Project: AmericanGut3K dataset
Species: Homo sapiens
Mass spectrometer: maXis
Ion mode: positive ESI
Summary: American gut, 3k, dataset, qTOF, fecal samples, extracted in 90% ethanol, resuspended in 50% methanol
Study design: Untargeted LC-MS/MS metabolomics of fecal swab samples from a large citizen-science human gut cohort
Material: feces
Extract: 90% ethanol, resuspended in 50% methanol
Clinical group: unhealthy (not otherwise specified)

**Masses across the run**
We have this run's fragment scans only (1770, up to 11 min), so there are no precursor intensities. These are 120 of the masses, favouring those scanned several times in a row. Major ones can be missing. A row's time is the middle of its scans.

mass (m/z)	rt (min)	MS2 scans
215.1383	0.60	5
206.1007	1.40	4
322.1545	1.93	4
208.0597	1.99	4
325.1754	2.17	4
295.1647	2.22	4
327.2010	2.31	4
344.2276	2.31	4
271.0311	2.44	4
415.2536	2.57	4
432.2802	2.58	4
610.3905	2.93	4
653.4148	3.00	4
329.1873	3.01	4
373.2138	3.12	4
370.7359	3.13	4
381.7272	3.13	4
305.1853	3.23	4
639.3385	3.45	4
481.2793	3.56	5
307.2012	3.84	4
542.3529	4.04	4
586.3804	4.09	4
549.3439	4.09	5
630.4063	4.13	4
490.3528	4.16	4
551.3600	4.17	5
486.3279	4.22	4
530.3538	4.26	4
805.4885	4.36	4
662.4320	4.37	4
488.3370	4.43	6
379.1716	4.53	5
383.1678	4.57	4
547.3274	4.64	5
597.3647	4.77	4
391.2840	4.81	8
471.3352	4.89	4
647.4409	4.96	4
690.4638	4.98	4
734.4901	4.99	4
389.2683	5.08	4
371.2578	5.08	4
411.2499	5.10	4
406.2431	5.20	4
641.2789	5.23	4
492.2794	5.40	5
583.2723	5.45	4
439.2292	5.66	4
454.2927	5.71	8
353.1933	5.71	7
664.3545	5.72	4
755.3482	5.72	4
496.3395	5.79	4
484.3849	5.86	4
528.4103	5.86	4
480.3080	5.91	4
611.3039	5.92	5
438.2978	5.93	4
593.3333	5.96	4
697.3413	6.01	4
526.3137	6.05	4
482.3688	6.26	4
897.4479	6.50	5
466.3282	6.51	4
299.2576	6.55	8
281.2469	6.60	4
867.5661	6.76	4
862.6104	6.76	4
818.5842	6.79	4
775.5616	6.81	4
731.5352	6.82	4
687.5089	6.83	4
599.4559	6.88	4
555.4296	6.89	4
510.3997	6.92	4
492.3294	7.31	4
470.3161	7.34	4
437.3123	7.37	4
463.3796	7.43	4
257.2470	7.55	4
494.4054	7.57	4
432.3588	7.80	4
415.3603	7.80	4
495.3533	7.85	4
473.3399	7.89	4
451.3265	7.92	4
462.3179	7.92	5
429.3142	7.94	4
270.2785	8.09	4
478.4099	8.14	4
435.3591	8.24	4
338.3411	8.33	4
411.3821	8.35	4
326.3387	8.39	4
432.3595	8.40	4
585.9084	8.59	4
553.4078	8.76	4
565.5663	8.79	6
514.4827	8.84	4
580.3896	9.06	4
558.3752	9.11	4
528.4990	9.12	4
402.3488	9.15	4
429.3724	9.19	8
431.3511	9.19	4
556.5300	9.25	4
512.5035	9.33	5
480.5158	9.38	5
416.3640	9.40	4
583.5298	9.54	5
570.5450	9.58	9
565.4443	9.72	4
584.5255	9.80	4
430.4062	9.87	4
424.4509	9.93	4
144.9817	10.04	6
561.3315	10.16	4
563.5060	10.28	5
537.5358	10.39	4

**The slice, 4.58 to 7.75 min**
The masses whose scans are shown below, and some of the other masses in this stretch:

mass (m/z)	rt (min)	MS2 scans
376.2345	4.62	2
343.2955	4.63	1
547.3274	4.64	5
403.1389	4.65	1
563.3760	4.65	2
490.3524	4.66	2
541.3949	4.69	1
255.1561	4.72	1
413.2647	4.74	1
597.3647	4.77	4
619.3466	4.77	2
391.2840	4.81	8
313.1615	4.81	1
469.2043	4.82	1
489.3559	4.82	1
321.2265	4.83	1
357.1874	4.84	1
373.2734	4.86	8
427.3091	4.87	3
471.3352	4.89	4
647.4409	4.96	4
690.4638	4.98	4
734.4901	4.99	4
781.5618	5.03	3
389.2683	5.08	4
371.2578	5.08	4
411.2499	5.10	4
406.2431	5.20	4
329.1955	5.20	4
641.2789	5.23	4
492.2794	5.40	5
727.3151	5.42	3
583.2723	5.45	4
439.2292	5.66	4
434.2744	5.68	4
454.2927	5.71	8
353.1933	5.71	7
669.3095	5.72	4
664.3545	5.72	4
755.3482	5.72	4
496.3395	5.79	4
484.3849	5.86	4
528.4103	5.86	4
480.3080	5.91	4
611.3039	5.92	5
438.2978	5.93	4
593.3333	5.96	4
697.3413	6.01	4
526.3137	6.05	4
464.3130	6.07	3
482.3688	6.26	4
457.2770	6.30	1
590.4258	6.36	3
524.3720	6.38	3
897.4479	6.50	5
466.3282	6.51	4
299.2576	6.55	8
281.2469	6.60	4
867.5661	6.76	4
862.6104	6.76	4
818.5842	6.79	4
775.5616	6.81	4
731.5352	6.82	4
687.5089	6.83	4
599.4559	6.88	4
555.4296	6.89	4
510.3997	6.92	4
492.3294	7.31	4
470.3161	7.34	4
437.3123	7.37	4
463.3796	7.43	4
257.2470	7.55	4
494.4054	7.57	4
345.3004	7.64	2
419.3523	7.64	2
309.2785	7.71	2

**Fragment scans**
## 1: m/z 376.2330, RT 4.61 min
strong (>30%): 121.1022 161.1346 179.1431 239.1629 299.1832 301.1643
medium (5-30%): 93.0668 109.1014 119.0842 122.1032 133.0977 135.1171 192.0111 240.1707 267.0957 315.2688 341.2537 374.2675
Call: C18H34NO7+; most likely C18H30O7 as [M+NH4]+. No structure assigned. A better scan would help confirm this.
Peak formulas, by exact mass:
  109.1014 C8H13+
  135.1171 C10H15+
  179.1431 C12H19O+
  239.1629 C14H23O3+
  299.1832 C16H27O5+
  301.1643 C15H25O6+

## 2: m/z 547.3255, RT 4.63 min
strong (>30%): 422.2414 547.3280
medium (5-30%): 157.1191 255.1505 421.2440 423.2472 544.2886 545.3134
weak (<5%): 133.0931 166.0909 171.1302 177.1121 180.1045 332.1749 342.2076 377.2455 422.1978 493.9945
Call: Ion formula probably C32H43N4O4+. A better scan would help confirm this.

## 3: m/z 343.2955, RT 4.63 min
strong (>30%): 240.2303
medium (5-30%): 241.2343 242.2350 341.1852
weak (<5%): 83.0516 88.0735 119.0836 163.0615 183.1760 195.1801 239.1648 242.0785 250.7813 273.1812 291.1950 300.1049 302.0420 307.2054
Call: Composition C19H39N2O3+; not identified further. Likely class: Carboxylic acids and derivatives. A better scan would help confirm this.
Peak formulas, by exact mass:
  240.2303 C15H30NO+

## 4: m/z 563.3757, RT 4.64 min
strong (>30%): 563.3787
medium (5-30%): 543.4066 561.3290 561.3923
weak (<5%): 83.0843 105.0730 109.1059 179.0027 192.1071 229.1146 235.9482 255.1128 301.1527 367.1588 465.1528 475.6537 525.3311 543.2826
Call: Composition C27H56NaO10+; not identified further. Another ion of the same compound would help confirm this.

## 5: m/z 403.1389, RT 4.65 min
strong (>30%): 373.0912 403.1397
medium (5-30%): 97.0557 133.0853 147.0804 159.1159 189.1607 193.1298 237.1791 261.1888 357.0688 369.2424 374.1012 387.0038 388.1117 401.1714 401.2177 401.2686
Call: C21H23O8+; most likely C21H22O8 as [M+H]+. No structure assigned.

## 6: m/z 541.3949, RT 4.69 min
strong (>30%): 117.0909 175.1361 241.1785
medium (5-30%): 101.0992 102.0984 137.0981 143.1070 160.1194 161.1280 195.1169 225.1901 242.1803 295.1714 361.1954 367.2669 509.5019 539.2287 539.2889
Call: Ion formula probably C27H57O10+. Much of the strong signal is not assigned to this ion.

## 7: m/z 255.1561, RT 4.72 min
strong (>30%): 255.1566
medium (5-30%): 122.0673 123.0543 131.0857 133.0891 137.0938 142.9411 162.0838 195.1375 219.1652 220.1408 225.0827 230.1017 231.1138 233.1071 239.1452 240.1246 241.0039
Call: Ion formula probably C12H24NaO4+. A better scan would help confirm this.

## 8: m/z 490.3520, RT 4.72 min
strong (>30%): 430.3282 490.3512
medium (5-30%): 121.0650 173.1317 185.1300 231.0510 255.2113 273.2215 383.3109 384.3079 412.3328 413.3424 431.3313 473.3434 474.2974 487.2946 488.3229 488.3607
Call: Ion formula probably C29H48NO5+.
Peak formulas, by exact mass:
  121.0650 C8H9O+
  173.1317 C13H17+
  255.2113 C19H27+
  273.2215 C19H29O+
  384.3079 C22H42NO4+
  412.3328 C28H44O2+•
  413.3424 C28H45O2+
  430.3282 C27H44NO3+
  490.3512 C29H48NO5+ precursor

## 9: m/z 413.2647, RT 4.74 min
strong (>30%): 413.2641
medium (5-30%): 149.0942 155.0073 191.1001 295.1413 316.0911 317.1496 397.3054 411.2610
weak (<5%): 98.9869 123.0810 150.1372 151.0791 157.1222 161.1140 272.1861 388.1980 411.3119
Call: Ion formula probably C24H38NaO4+. A better scan would help confirm this.

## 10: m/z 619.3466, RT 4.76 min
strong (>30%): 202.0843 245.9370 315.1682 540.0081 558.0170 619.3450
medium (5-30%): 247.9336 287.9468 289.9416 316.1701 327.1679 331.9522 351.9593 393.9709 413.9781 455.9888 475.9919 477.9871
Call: Ion formula probably C33H48N4NaO6+. A better scan would help confirm this. Much of the strong signal is not assigned to this ion.

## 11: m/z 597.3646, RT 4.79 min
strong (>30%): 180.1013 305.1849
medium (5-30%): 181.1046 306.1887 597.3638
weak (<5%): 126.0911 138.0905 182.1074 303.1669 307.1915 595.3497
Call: [M+H]+ of C33H48N4O6, probably Stercobilinogen, CCC1C(=O)NC(Cc2[nH]c(Cc3[nH]c(CC4NC(=O)C(C)C4CC)c(C)c3CCC(=O)O)c(CCC(=O)O)c2C)C1C. Likely class: Tetrapyrroles and derivatives.
Peak formulas, by exact mass:
  180.1013 C10H14NO2+
  305.1849 C17H25N2O3+
  597.3638 C33H49N4O6+ precursor
Chance of each structure for C33H48N4O6 [M+H]+:
  72% Stercobilinogen, CCC1C(=O)NC(Cc2[nH]c(Cc3[nH]c(CC4NC(=O)C(C)C4CC)c(C)c3CCC(=O)O)c(CCC(=O)O)c2C)C1C
  28% something else

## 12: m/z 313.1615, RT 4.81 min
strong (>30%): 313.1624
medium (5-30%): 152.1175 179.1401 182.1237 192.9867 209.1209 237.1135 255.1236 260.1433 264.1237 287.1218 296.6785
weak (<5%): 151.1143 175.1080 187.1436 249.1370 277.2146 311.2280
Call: Ion formula probably C14H26NaO6+. A better scan would help confirm this.

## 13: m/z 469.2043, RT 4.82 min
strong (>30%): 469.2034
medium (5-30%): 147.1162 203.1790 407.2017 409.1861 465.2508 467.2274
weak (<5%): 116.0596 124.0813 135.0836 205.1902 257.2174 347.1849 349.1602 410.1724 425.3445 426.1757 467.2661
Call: Ion formula probably C21H34NaO10+.

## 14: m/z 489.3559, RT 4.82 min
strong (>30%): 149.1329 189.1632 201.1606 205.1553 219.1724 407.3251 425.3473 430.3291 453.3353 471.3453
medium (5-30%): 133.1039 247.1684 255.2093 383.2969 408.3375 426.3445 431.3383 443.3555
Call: Composition C30H49O5+; not identified further. Much of the strong signal is not assigned to this ion.

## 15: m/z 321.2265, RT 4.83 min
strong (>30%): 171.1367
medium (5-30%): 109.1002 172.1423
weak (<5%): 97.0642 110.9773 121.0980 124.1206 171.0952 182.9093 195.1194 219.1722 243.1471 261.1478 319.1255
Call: [M+H]+ of C16H32O6, probably 2-[2-[2-(2-hydroxyethoxy)ethoxy]ethoxy]ethyl octanoate, CCCCCCCC(=O)OCCOCCOCCOCCO. Likely class: Fatty Acyls. A better scan would help confirm this.
Peak formulas, by exact mass:
  109.1002 C8H13+
  171.1367 C10H19O2+ from *CCOC(=O)CCCCCCC
Chance of each structure for C16H32O6 [M+H]+:
  74% 2-[2-[2-(2-hydroxyethoxy)ethoxy]ethoxy]ethyl octanoate, CCCCCCCC(=O)OCCOCCOCCOCCO
  26% something else

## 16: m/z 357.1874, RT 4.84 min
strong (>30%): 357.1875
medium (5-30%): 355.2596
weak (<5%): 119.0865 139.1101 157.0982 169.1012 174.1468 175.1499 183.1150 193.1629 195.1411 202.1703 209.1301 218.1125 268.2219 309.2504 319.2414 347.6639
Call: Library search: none. No confident formula. Fragments with one fitting formula: 169.1012 C13H13+.

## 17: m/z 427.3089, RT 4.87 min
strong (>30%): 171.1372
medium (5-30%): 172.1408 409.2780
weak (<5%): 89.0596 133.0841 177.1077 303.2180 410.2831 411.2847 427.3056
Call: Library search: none. Tentative formulas, best first: C25H39N4O2+, score 0.18.

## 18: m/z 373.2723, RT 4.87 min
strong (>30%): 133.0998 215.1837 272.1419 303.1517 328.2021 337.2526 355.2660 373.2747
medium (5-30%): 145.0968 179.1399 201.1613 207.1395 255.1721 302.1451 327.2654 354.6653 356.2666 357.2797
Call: Composition C24H37O3+; not identified further. A better scan would help confirm this.

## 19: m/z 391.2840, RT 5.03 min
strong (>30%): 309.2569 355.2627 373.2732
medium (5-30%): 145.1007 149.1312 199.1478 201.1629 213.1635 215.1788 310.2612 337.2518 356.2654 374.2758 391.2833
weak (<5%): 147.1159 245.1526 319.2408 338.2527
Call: Neutral formula C24H38O4 ([M+H]+); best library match 12-Ketolithocholic acid, SMILES CC(CCC(=O)O)C1CCC2C3CCC4CC(O)CCC4(C)C3CC(=O)C12C. No standard was run, so an isomer is possible.
Peak formulas, by exact mass:
  145.1007 C11H13+
  149.1312 C11H17+
  199.1478 C15H19+
  201.1629 C15H21+
  213.1635 C16H21+
  215.1788 C16H23+
  245.1526 C16H21O2+
  309.2569 C23H33+
  319.2408 C24H31+
  337.2518 C24H33O+
  355.2627 C24H35O2+
  373.2732 C24H37O3+
  391.2833 C24H39O4+ precursor

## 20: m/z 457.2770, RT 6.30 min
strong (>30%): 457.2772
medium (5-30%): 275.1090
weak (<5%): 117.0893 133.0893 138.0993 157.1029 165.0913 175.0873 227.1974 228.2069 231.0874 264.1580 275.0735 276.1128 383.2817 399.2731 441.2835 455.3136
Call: C22H42NaO8+; most likely C22H42O8 as [M+Na]+. No structure assigned.
Peak formulas, by exact mass:
  165.0913 C10H13O2+
  275.0735 C9H16NaO8+
  275.1090 C10H20NaO7+
  457.2772 C22H42NaO8+ precursor
Chance of each structure for C22H42O8 [M+Na]+:
  38% CCCCCCCCCCCC(=O)OCC(O)C1OCC(OCCO)C1OCCO
  6% CCCCCCCCCCCC(=O)OCCOCCOCCOCCOCC(=O)O
  56% something else

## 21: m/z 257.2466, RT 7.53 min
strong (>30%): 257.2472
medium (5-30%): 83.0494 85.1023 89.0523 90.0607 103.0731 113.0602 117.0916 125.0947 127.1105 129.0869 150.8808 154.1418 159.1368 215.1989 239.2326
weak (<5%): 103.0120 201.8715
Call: C16H33O2+; most likely C16H32O2 as [M+H]+. No structure assigned.

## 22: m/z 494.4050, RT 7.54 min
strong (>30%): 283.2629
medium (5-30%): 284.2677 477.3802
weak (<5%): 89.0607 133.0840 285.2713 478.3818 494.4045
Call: Composition C26H56NO7+; not identified further. Much of the strong signal is not assigned to this ion.

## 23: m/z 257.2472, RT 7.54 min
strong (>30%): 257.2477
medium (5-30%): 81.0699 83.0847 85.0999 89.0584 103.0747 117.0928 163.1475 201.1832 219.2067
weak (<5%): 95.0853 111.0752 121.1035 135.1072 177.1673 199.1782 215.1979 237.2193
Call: Composition C16H33O2+; not identified further.

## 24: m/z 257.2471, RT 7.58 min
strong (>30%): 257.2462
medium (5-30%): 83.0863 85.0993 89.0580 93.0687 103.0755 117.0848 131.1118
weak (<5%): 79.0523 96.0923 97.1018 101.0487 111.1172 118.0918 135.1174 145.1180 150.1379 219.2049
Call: Composition C16H33O2+; not identified further.

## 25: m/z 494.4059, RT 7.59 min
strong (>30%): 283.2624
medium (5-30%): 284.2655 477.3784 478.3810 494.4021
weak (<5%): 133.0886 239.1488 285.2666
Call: Composition C26H56NO7+; not identified further. Much of the strong signal is not assigned to this ion.

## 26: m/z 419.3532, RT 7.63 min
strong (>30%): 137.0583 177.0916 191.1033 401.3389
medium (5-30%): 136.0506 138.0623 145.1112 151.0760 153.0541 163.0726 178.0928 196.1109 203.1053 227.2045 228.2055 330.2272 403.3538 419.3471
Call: Ion formula probably C27H47O3+.

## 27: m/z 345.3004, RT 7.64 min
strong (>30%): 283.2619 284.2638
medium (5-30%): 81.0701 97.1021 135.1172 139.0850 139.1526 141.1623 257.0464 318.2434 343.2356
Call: Ion formula probably C20H41O4+. Likely class: Fatty Acyls.
Peak formulas, by exact mass:
  81.0701 C6H9+
  135.1172 C10H15+
  283.2619 C18H35O2+
Chance of each structure for C20H40O4 [M+H]+:
  26% 2-(2-hydroxyethoxy)ethyl hexadecanoate, CCCCCCCCCCCCCCCC(=O)OCCOCCO
  16% 14-(1-hydroxyethoxy)-3,3,14-trimethylpentadecanoic acid, CC(O)OC(C)(C)CCCCCCCCCCC(C)(C)CC(=O)O
  8% 2-(2-hydroxyethoxy)ethyl 2-hexyldecanoate, CCCCCCCCC(CCCCCC)C(=O)OCCOCCO
  4% Solutol HS 15, CCCCCCC(O)CCCCCCCCCCC(=O)OCCO
  3% 2-hydroxyethyl octadecaneperoxoate, CCCCCCCCCCCCCCCCCC(=O)OOCCO
  43% something else

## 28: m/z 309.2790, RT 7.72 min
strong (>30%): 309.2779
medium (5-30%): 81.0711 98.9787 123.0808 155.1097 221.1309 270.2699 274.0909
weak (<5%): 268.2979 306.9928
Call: Ion formula probably C20H37O2+.

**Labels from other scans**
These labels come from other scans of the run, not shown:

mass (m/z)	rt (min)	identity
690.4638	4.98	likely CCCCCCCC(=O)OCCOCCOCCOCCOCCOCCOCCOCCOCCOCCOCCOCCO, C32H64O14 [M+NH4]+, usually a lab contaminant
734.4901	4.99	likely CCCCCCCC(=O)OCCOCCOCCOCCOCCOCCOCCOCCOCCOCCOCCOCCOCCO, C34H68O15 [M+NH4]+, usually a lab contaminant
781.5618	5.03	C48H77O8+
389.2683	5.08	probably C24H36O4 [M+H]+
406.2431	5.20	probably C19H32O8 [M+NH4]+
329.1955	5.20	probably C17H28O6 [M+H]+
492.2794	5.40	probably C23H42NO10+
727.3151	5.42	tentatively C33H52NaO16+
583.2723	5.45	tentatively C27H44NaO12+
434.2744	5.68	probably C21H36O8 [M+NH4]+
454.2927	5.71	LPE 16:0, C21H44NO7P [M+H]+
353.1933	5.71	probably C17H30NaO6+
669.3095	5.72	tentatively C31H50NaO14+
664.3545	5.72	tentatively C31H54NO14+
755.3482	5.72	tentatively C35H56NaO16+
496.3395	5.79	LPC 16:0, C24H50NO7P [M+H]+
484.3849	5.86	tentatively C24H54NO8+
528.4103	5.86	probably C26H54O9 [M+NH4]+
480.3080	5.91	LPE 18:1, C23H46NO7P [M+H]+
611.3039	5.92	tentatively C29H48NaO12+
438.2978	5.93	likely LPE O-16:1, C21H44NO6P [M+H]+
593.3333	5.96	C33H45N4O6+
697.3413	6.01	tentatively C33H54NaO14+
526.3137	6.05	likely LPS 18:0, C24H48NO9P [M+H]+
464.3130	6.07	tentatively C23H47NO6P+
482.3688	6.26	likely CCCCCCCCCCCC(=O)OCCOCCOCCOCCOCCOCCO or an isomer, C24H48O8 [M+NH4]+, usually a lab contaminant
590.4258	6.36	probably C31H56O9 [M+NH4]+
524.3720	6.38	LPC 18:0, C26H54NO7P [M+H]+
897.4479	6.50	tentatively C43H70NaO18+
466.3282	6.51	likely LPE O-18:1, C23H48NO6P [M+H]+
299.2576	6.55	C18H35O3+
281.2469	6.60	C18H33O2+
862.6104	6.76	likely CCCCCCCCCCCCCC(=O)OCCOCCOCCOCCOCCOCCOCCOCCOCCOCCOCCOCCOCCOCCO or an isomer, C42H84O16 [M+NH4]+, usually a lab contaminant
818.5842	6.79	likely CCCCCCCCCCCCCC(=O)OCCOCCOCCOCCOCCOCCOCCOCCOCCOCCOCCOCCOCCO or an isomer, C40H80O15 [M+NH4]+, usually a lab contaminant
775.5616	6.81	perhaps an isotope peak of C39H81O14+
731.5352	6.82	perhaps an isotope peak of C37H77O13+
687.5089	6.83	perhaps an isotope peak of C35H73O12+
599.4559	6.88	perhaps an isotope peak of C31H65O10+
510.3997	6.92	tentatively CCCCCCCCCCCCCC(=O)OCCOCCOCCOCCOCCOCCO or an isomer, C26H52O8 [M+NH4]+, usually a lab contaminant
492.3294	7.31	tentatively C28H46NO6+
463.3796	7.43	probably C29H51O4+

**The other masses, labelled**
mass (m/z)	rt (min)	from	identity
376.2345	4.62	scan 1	probably C18H30O7 [M+NH4]+
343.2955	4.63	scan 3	probably C19H39N2O3+
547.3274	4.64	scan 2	tentatively C32H43N4O4+
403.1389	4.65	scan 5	probably C21H22O8 [M+H]+
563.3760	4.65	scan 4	probably C27H56NaO10+
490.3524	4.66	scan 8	tentatively C29H48NO5+
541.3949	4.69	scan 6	tentatively C27H57O10+ (the spectrum may be mixed)
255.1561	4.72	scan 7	tentatively C12H24NaO4+
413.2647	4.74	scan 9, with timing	probably [M+Na]+ of the molecule that gives 391.2840 (putatively 12-Ketolithocholic acid)
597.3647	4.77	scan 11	likely Stercobilinogen, C33H48N4O6 [M+H]+
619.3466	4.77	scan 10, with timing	probably [M+Na]+ of the molecule that gives 597.3647 (likely Stercobilinogen)
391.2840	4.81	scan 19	putatively 12-Ketolithocholic acid, C24H38O4 [M+H]+
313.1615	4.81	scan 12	tentatively C14H26NaO6+
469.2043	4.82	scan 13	tentatively C21H34NaO10+
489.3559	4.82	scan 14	probably C30H49O5+ (the spectrum may be mixed)
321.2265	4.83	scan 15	likely 2-[2-[2-(2-hydroxyethoxy)ethoxy]ethoxy]ethyl octanoate, C16H32O6 [M+H]+, usually a lab contaminant
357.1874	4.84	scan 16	no label
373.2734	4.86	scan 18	probably C24H37O3+
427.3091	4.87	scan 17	no label
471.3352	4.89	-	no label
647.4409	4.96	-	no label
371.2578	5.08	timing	probably [M+H-H2O]+ of the molecule that gives 389.2683 (C24H36O4)
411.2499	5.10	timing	probably [M+Na]+ of the molecule that gives 389.2683 (C24H36O4)
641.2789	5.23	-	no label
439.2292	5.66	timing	probably [M+Na]+ of the molecule that gives 434.2744 (C21H36O8)
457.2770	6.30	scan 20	probably C22H42O8 [M+Na]+
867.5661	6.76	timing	probably [M+Na]+ of the molecule that gives 862.6104 (C42H84O16), usually a lab contaminant
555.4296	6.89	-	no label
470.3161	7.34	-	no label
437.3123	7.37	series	likely an ethoxylated polymer, one of a series 44.026 Da apart in neutral mass
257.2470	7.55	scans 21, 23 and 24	probably C16H32O2 [M+H]+
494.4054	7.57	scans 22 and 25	probably C26H56NO7+ (the spectrum may be mixed)
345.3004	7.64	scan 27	tentatively C20H41O4+
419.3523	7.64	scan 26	tentatively C27H47O3+
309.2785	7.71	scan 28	tentatively C20H37O2+

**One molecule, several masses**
- At 4.77 min, 2 masses probably come from one molecule, likely Stercobilinogen (C33H48N4O6): 597.3647 [M+H]+ and 619.3466 [M+Na]+.
- At 4.81 min, 2 masses probably come from one molecule, putatively 12-Ketolithocholic acid (C24H38O4): 391.2840 [M+H]+ and 413.2647 [M+Na]+.
- At 5.08 min, 3 masses probably come from one molecule, C24H36O4: 389.2683 [M+H]+, 411.2499 [M+Na]+ and 371.2578 [M+H-H2O]+.
- At 5.68 min, 2 masses probably come from one molecule, C21H36O8: 434.2744 [M+NH4]+ and 439.2292 [M+Na]+.
- At 6.76 min, 2 masses probably come from one molecule, likely CCCCCCCCCCCCCC(=O)OCCOCCOCCOCCOCCOCCOCCOCCOCCOCCOCCOCCOCCOCCO or an isomer (C42H84O16), usually a lab contaminant: 862.6104 [M+NH4]+ and 867.5661 [M+Na]+.